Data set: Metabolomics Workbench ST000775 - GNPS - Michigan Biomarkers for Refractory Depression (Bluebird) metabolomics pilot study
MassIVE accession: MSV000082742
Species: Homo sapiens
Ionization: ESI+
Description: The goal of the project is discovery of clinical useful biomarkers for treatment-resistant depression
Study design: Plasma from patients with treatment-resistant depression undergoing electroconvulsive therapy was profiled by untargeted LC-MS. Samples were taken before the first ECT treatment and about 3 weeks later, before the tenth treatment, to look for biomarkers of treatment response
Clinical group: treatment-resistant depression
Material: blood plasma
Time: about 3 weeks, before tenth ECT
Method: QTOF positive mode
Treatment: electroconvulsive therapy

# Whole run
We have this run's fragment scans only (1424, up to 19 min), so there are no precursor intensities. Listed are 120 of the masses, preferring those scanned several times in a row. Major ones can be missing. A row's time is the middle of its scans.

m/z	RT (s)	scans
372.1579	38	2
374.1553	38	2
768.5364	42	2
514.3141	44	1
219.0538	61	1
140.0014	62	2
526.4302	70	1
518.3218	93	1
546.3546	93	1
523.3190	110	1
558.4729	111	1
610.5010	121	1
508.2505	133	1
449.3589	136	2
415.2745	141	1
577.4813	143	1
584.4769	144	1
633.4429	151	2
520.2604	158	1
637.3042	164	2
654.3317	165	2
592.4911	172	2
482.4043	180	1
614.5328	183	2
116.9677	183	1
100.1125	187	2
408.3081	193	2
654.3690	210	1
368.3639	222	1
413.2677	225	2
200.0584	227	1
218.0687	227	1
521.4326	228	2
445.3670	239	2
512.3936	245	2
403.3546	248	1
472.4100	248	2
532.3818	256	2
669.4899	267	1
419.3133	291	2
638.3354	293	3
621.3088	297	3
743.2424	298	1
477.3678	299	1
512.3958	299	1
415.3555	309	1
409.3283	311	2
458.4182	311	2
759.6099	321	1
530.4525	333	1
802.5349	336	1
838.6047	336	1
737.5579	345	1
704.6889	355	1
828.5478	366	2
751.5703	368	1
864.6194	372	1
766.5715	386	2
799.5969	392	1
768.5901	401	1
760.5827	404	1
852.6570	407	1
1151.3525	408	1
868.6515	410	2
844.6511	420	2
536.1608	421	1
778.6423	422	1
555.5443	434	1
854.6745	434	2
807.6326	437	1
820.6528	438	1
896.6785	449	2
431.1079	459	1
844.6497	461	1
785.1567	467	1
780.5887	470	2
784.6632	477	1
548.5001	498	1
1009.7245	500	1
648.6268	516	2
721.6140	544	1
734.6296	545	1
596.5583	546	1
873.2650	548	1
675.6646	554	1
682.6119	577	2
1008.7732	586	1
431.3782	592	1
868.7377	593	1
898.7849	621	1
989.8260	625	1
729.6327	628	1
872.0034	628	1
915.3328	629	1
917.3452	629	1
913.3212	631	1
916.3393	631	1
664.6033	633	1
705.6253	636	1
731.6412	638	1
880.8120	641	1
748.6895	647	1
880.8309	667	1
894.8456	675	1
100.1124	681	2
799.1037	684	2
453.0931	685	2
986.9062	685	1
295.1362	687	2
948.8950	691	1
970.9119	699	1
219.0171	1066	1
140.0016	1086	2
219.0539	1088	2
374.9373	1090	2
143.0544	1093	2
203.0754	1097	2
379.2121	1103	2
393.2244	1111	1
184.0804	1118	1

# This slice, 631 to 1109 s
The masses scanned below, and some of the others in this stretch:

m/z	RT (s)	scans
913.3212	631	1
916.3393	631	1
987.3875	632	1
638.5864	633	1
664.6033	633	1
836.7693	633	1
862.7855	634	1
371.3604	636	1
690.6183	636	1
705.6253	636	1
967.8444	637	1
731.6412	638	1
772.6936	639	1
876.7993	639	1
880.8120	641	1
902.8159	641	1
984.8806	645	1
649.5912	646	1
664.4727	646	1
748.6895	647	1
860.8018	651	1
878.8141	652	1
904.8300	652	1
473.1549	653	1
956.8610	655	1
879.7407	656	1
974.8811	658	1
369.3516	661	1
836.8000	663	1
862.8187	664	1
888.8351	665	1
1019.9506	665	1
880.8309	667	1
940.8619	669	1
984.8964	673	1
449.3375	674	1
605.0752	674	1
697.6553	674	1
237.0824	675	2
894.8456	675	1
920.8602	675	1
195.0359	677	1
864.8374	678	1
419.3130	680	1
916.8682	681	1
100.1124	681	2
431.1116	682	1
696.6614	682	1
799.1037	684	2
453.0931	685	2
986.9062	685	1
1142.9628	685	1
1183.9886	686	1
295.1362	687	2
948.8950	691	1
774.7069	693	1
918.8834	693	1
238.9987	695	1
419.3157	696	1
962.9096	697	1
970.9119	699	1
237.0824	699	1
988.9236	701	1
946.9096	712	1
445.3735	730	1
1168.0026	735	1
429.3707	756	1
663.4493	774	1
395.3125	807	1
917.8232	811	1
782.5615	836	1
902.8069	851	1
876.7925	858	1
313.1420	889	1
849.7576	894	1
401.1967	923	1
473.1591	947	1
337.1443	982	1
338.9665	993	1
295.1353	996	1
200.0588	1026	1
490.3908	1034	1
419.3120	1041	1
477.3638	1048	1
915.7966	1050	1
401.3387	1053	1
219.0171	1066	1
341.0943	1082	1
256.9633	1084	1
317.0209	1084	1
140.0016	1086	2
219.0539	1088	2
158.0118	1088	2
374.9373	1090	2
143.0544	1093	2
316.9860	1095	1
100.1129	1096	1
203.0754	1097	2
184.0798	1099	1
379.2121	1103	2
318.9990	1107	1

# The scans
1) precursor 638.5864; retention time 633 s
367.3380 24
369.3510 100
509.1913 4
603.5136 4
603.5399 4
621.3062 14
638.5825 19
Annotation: cholesteryl ester; CE 16:2; C43H72O2; [M+NH4]+.
Peak assignments: m/z 638.5825 C43H76NO2+ (precursor) | m/z 369.3510 C27H45+ | m/z 367.3380 C27H43+

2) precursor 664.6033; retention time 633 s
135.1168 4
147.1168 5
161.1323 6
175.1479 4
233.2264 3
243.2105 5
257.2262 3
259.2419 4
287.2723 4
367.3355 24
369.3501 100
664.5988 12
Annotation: Lipid: CE 18:3 (C45H74O2, [M+NH4]+).
Peak assignments: m/z 664.5988 C45H78NO2+ (precursor) | m/z 369.3501 C27H45+ | m/z 367.3355 C27H43+ | m/z 243.2105 C18H27+ | m/z 161.1323 C12H17+ | m/z 147.1168 C11H15+

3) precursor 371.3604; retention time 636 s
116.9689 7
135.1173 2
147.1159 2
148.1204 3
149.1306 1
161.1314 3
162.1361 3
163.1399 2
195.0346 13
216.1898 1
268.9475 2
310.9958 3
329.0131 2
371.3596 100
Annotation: Small ions: 135.1173 C10H15+. No confident formula. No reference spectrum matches.

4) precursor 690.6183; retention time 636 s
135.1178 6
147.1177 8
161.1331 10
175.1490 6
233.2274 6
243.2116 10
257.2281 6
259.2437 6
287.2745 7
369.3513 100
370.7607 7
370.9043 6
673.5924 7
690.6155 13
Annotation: [M+NH4]+ of CE 20:4, C47H76O2 (rule-based lipid annotation).
Peak assignments: m/z 690.6155 C47H80NO2+ (precursor) | m/z 673.5924 C47H77O2+ (NH3 lost) | m/z 369.3513 C27H45+ | m/z 287.2745 C21H35+ | m/z 259.2437 C19H31+ | m/z 257.2281 C19H29+ | m/z 243.2116 C18H27+ | m/z 233.2274 C17H29+ | m/z 175.1490 C13H19+ | m/z 161.1331 C12H17+ | m/z 147.1177 C11H15+ | m/z 135.1178 C10H15+

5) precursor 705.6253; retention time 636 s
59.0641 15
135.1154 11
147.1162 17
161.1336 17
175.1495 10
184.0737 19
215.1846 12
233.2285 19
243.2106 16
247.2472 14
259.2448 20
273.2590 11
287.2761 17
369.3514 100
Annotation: Tentative composition C47H81N2O2+. This ion alone may not settle the call.
Peak assignments: m/z 369.3514 C27H45+ | m/z 273.2590 C20H33+ | m/z 243.2106 C18H27+ | m/z 233.2285 C17H29+ | m/z 175.1495 C13H19+ | m/z 161.1336 C12H17+ | m/z 147.1162 C11H15+

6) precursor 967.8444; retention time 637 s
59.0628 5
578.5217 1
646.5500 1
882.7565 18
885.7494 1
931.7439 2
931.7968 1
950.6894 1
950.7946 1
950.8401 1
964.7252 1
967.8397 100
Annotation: Ion formula C61H111N2O6+; adduct and structure open. This ion alone may not settle the call.
Peak assignments: m/z 967.8397 C61H111N2O6+ (precursor) | m/z 882.7565 C56H100NO6+ (C5H11N lost)

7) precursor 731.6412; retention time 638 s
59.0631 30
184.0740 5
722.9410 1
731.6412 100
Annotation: Tentative composition C49H83N2O2+. This ion alone may not settle the call.

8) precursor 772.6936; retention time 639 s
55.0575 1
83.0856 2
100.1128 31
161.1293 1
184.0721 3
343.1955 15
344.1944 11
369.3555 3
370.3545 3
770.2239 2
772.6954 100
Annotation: Small ions: 100.1128 C6H14N+, 83.0856 C6H11+. No confident formula. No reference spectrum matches.

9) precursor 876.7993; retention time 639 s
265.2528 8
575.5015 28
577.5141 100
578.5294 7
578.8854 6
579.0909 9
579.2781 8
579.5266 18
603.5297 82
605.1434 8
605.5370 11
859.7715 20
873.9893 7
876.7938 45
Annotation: Tentative composition C55H106NO6+. This spectrum alone may not be enough to confirm it.

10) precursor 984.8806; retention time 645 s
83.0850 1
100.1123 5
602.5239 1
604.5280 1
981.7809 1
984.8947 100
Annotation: Small ions: 100.1123 C6H14N+, 83.0850 C6H11+. No confident formula. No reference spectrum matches.

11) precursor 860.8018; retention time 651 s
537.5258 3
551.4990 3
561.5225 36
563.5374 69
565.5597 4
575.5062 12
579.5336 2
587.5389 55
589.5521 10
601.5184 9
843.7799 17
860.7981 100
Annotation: C55H102O5, [M+NH4]+: TG O-52:3 or an isomer (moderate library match).
Peak assignments: m/z 587.5389 C39H71O3+ | m/z 575.5062 C37H67O4+ | m/z 563.5374 C37H71O3+ | m/z 561.5225 C37H69O3+

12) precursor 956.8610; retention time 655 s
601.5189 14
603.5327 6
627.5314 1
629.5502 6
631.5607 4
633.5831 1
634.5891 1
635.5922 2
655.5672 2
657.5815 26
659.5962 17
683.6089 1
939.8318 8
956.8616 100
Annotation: Ion formula C61H114NO6+; adduct and structure open.
Peak assignments: m/z 956.8616 C61H114NO6+ (precursor) | m/z 659.5962 C43H79O4+ | m/z 657.5815 C43H77O4+ | m/z 655.5672 C43H75O4+ | m/z 633.5831 C41H77O4+ | m/z 629.5502 C41H73O4+ | m/z 603.5327 C39H71O4+ | m/z 601.5189 C39H69O4+

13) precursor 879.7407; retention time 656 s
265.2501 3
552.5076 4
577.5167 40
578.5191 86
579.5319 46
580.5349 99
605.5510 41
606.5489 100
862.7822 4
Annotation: Tentative composition C55H100NaO6+. This spectrum alone may not be enough to confirm it.

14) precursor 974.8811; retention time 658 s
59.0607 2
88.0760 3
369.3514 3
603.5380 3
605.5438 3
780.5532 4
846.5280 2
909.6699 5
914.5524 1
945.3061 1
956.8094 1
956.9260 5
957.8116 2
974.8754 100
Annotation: Small ions: 88.0760 C4H10NO+, 59.0607 C2H7N2+. No confident formula. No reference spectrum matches.

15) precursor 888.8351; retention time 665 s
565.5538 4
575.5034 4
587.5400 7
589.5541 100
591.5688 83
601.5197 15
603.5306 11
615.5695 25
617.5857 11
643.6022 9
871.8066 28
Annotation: Ion formula C57H110NO5+; adduct and structure open. Likely class: Glycerolipids.
Peak assignments: m/z 643.6022 C43H79O3+ | m/z 617.5857 C41H77O3+ | m/z 615.5695 C41H75O3+ | m/z 591.5688 C39H75O3+ | m/z 589.5541 C39H73O3+ | m/z 587.5400 C39H71O3+

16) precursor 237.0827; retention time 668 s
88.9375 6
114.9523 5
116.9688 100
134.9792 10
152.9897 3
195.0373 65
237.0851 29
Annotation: Likely inorganic or metal-containing ion.

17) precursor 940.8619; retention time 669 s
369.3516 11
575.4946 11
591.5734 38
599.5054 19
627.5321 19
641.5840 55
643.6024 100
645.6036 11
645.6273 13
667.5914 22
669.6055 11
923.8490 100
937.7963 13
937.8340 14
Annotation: Tentative composition C61H114NO5+.
Peak assignments: m/z 923.8490 C61H111O5+ (NH3 lost) | m/z 669.6055 C44H79NO3+• | m/z 667.5914 C44H77NO3+• | m/z 645.6036 C42H79NO3+• | m/z 643.6024 C43H79O3+ | m/z 641.5840 C43H77O3+ | m/z 627.5321 C41H71O4+ | m/z 599.5054 C39H67O4+ | m/z 591.5734 C39H75O3+ | m/z 575.4946 C36H65NO4+• | m/z 369.3516 C27H45+

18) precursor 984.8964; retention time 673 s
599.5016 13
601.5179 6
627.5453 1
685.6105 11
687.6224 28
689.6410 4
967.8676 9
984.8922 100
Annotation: Ion formula C63H118NO6+; adduct and structure open.
Peak assignments: m/z 984.8922 C63H118NO6+ (precursor) | m/z 967.8676 C63H115O6+ (NH3 lost) | m/z 687.6224 C44H81NO4+• | m/z 685.6105 C45H81O4+ | m/z 601.5179 C39H69O4+ | m/z 599.5016 C39H67O4+

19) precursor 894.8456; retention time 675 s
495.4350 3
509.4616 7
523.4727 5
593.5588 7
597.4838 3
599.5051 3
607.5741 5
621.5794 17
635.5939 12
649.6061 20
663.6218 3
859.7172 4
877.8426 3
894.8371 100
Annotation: Formula only (level 4): ion C56H112NO6+; adduct uncertain.
Peak assignments: m/z 621.5794 C40H77O4+ | m/z 523.4727 C33H63O4+

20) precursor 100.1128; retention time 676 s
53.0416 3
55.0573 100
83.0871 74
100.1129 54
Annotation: Ion formula C6H14N+; adduct and structure open.

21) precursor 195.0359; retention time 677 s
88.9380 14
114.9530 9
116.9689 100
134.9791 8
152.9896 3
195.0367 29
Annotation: Likely inorganic or metal-containing ion.

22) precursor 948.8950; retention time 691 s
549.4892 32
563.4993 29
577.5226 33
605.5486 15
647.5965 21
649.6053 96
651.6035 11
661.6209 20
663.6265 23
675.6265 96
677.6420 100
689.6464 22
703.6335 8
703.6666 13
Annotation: Ion formula C60H118NO6+; adduct and structure open.
Peak assignments: m/z 689.6464 C45H85O4+ | m/z 677.6420 C44H85O4+ | m/z 675.6265 C44H83O4+ | m/z 663.6265 C43H83O4+ | m/z 647.5965 C42H79O4+ | m/z 605.5486 C39H73O4+ | m/z 577.5226 C37H69O4+ | m/z 549.4892 C35H65O4+

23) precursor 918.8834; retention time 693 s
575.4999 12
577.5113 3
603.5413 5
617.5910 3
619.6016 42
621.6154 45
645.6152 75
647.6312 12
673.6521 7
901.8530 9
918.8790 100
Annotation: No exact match. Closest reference: TG 58:2 ([M+NH4]+ 960.8954), shifted by -42.0106 (-C2H2O). Likely C59H112O5, observed as [M+NH4]+. The formula is firmer than the structure.
Peak assignments: m/z 918.8790 C59H116NO5+ (precursor) | m/z 673.6521 C45H85O3+ | m/z 647.6312 C43H83O3+ | m/z 645.6152 C43H81O3+ | m/z 621.6154 C41H81O3+ | m/z 619.6016 C41H79O3+ | m/z 617.5910 C41H77O3+

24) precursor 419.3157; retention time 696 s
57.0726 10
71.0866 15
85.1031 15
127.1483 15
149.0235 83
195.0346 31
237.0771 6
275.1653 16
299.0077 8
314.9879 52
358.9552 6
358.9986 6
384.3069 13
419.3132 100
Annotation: Likely Diisononyl phthalate, CC(C)CCCCCCOC(=O)c1ccccc1C(=O)OCCCCCCC(C)C or a close isomer (C26H42O4, [M+H]+).
Candidates for C26H42O4 [M+H]+, with the chance of each: Diisononyl phthalate, CC(C)CCCCCCOC(=O)c1ccccc1C(=O)OCCCCCCC(C)C (31%) | Bis(3,5,5-trimethylhexyl) phthalate, CC(CCOC(=O)c1ccccc1C(=O)OCCC(C)CC(C)(C)C)CC(C)(C)C (9%) | Dinonyl phthalate, CCCCCCCCCOC(=O)c1ccccc1C(=O)OCCCCCCCCC (3%) | something else (57%)
Peak assignments: m/z 419.3132 C26H43O4+ (precursor) | m/z 275.1653 C17H23O3+ (C9H20O lost) | m/z 149.0235 C8H5O3+ | m/z 127.1483 C9H19+ | m/z 71.0866 C5H11+

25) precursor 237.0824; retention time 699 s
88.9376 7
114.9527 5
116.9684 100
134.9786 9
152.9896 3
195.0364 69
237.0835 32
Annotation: Likely inorganic or metal-containing ion.

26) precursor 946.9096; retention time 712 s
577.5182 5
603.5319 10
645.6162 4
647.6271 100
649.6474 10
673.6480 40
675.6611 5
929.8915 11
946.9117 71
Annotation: Ion formula C61H120NO5+; adduct and structure open.
Peak assignments: m/z 946.9117 C61H120NO5+ (precursor) | m/z 929.8915 C61H117O5+ (NH3 lost) | m/z 673.6480 C45H85O3+ | m/z 649.6474 C43H85O3+ | m/z 645.6162 C43H81O3+ | m/z 577.5182 C37H69O4+

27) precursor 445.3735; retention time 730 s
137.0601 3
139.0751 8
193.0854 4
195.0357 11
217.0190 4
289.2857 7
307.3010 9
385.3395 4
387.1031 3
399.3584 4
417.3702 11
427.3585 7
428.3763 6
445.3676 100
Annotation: No confident formula. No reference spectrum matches.

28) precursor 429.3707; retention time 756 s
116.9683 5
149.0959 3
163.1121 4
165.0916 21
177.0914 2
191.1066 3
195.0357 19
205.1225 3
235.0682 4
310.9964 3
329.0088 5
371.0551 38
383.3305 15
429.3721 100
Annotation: Tentative composition C29H49O2+. This spectrum alone may not be enough to confirm it.

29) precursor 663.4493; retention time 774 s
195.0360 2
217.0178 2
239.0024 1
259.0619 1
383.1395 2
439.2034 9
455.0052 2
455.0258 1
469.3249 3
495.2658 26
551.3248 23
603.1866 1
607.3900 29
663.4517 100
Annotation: Likely Tris(2,4-di-tert-butylphenyl)phosphate, CC(C)(C)c1ccc(OP(=O)(Oc2ccc(C(C)(C)C)cc2C(C)(C)C)Oc2ccc(C(C)(C)C)cc2C(C)(C)C)c(C(C)(C)C)c1 or a close isomer (C42H63O4P, [M+H]+).
Candidates for C42H63O4P [M+H]+, with the chance of each: Tris(2,4-di-tert-butylphenyl)phosphate, CC(C)(C)c1ccc(OP(=O)(Oc2ccc(C(C)(C)C)cc2C(C)(C)C)Oc2ccc(C(C)(C)C)cc2C(C)(C)C)c(C(C)(C)C)c1 (39%) | tris(3,5-ditert-butylphenyl) phosphate, CC(C)(C)c1cc(OP(=O)(Oc2cc(C(C)(C)C)cc(C(C)(C)C)c2)Oc2cc(C(C)(C)C)cc(C(C)(C)C)c2)cc(C(C)(C)C)c1 (4%) | something else (57%)
Peak assignments: m/z 663.4517 C42H64O4P+ (precursor) | m/z 607.3900 C38H56O4P+ (C4H8 lost) | m/z 495.2658 C30H40O4P+ (C12H24 lost) | m/z 439.2034 C26H32O4P+ | m/z 383.1395 C22H24O4P+

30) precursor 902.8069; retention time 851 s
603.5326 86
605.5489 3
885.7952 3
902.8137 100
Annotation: Tentative composition C57H108NO6+.
Peak assignments: m/z 902.8137 C57H108NO6+ (precursor) | m/z 605.5489 C39H73O4+ | m/z 603.5326 C39H71O4+

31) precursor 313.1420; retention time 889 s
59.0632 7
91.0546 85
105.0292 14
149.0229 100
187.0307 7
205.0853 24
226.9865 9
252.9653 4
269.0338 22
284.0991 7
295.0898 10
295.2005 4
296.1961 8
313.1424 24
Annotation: Tentative composition C19H21O4+. This spectrum alone may not be enough to confirm it.
Candidates for C19H20O4 [M+H]+, with the chance of each: Benzyl butyl phthalate, CCCCOC(=O)c1ccccc1C(=O)OCc1ccccc1 (40%) | something else (60%)
Peak assignments: m/z 313.1424 C19H21O4+ (precursor) | m/z 205.0853 C12H13O3+ (C7H8O lost) | m/z 149.0229 C8H5O3+ (C11H16O lost) | m/z 91.0546 C7H7+

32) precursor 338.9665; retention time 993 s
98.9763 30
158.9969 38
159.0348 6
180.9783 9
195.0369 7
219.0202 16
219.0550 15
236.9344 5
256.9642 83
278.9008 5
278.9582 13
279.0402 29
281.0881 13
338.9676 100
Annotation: Likely inorganic or metal-containing ion.

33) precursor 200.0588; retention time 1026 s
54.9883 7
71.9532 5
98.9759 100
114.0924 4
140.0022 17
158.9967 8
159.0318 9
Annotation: Reads as calcium adduct ion (CaC7H14NO3+).

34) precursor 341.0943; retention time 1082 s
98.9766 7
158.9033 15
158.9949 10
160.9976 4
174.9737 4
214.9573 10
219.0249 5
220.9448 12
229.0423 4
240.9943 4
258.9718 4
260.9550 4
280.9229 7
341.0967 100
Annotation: No confident formula. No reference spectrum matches.

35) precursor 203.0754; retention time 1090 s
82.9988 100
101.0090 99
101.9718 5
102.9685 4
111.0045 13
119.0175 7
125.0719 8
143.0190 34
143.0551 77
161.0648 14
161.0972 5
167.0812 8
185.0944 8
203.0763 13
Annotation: Mass differences fit C2H2O to 161.0648, C2H4O2 to 143.0551. No confident formula. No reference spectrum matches.

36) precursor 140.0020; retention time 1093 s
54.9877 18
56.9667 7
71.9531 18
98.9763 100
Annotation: Likely inorganic or metal-containing ion.

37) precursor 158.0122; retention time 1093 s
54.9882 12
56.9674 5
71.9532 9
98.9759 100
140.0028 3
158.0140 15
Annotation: Likely inorganic or metal-containing ion.

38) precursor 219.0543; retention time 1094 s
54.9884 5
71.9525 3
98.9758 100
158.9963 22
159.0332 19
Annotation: Likely metal adduct ion.

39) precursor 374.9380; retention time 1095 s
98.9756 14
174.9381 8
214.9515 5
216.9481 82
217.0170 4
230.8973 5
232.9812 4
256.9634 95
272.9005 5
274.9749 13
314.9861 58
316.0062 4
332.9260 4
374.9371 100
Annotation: Likely inorganic or metal-containing ion.

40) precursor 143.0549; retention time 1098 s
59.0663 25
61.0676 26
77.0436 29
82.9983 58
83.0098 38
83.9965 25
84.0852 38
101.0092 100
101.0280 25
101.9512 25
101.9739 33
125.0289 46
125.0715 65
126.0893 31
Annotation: Mass differences fit C3H6 to 101.0092. No confident formula. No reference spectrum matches.

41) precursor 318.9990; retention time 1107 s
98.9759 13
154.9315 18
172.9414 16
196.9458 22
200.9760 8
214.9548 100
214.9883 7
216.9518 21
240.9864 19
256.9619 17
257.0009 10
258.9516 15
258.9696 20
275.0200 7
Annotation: Likely inorganic or metal-containing ion. A better scan would help confirm this.

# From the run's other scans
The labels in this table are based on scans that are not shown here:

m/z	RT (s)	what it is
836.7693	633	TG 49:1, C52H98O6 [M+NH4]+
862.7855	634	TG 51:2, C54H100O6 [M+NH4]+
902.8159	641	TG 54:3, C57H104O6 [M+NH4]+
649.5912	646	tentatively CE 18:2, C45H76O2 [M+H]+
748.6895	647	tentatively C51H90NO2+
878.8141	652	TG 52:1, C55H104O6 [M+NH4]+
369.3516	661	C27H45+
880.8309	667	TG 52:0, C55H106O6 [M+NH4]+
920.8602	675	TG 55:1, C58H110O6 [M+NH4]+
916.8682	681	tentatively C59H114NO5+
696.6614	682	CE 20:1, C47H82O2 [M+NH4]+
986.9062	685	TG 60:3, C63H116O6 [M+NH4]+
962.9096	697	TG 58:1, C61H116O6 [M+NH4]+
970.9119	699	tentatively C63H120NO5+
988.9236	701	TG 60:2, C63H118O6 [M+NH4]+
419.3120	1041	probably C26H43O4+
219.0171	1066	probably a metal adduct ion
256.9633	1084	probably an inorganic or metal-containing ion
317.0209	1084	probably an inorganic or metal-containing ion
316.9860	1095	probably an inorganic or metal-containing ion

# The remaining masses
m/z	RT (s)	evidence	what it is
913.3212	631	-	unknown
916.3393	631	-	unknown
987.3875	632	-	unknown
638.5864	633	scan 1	CE 16:2, C43H72O2 [M+NH4]+
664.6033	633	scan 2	CE 18:3, C45H74O2 [M+NH4]+
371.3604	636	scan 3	unknown
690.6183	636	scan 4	CE 20:4, C47H76O2 [M+NH4]+
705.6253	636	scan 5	tentatively C47H81N2O2+
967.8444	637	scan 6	probably C61H111N2O6+
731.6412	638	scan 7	tentatively C49H83N2O2+
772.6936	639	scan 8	unknown
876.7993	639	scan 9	tentatively C55H106NO6+
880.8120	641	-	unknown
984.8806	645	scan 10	unknown
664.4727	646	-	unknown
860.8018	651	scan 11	tentatively TG O-52:3 or an isomer, C55H102O5 [M+NH4]+
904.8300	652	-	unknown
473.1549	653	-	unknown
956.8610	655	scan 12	C61H114NO6+
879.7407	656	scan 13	tentatively C55H100NaO6+
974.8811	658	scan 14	unknown
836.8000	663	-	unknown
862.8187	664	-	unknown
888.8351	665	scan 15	C57H110NO5+
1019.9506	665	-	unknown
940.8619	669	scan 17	tentatively C61H114NO5+
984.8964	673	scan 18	C63H118NO6+
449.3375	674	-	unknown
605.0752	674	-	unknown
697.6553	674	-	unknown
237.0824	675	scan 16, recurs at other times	probably an inorganic or metal-containing ion (perhaps background, or a peak's tail)
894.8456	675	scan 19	C56H112NO6+
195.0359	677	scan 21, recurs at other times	probably an inorganic or metal-containing ion (perhaps background, or a peak's tail)
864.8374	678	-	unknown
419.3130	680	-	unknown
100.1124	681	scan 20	probably C6H14N+
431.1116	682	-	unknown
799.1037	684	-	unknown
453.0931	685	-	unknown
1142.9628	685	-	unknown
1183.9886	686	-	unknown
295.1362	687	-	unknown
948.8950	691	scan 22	C60H118NO6+
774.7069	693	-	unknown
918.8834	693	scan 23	probably C59H112O5 [M+NH4]+
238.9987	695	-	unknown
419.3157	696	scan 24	likely Diisononyl phthalate or an isomer, C26H42O4 [M+H]+, usually a lab contaminant
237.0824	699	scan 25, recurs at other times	probably an inorganic or metal-containing ion (perhaps background, or a peak's tail)
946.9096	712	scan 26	C61H120NO5+
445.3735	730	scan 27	unknown
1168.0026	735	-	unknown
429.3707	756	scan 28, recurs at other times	tentatively C29H49O2+ (perhaps background, or a peak's tail)
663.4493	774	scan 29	likely Tris(2,4-di-tert-butylphenyl)phosphate or an isomer, C42H63O4P [M+H]+, usually a lab contaminant
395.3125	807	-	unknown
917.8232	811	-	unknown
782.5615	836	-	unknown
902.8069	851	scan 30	tentatively C57H108NO6+
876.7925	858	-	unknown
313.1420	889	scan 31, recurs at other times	tentatively C19H21O4+ (perhaps background, or a peak's tail)
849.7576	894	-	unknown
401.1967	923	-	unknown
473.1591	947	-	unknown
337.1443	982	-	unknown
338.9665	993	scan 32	probably an inorganic or metal-containing ion
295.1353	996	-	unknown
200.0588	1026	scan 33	probably a calcium adduct ion
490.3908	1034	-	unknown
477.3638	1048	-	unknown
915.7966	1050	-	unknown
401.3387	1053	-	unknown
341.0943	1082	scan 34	unknown
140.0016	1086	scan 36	probably an inorganic or metal-containing ion
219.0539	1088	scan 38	probably a metal adduct ion
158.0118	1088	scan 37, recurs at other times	probably an inorganic or metal-containing ion (perhaps background, or a peak's tail)
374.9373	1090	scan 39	probably an inorganic or metal-containing ion
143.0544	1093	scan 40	unknown
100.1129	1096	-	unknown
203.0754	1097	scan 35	unknown
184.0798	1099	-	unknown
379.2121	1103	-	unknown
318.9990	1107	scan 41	probably an inorganic or metal-containing ion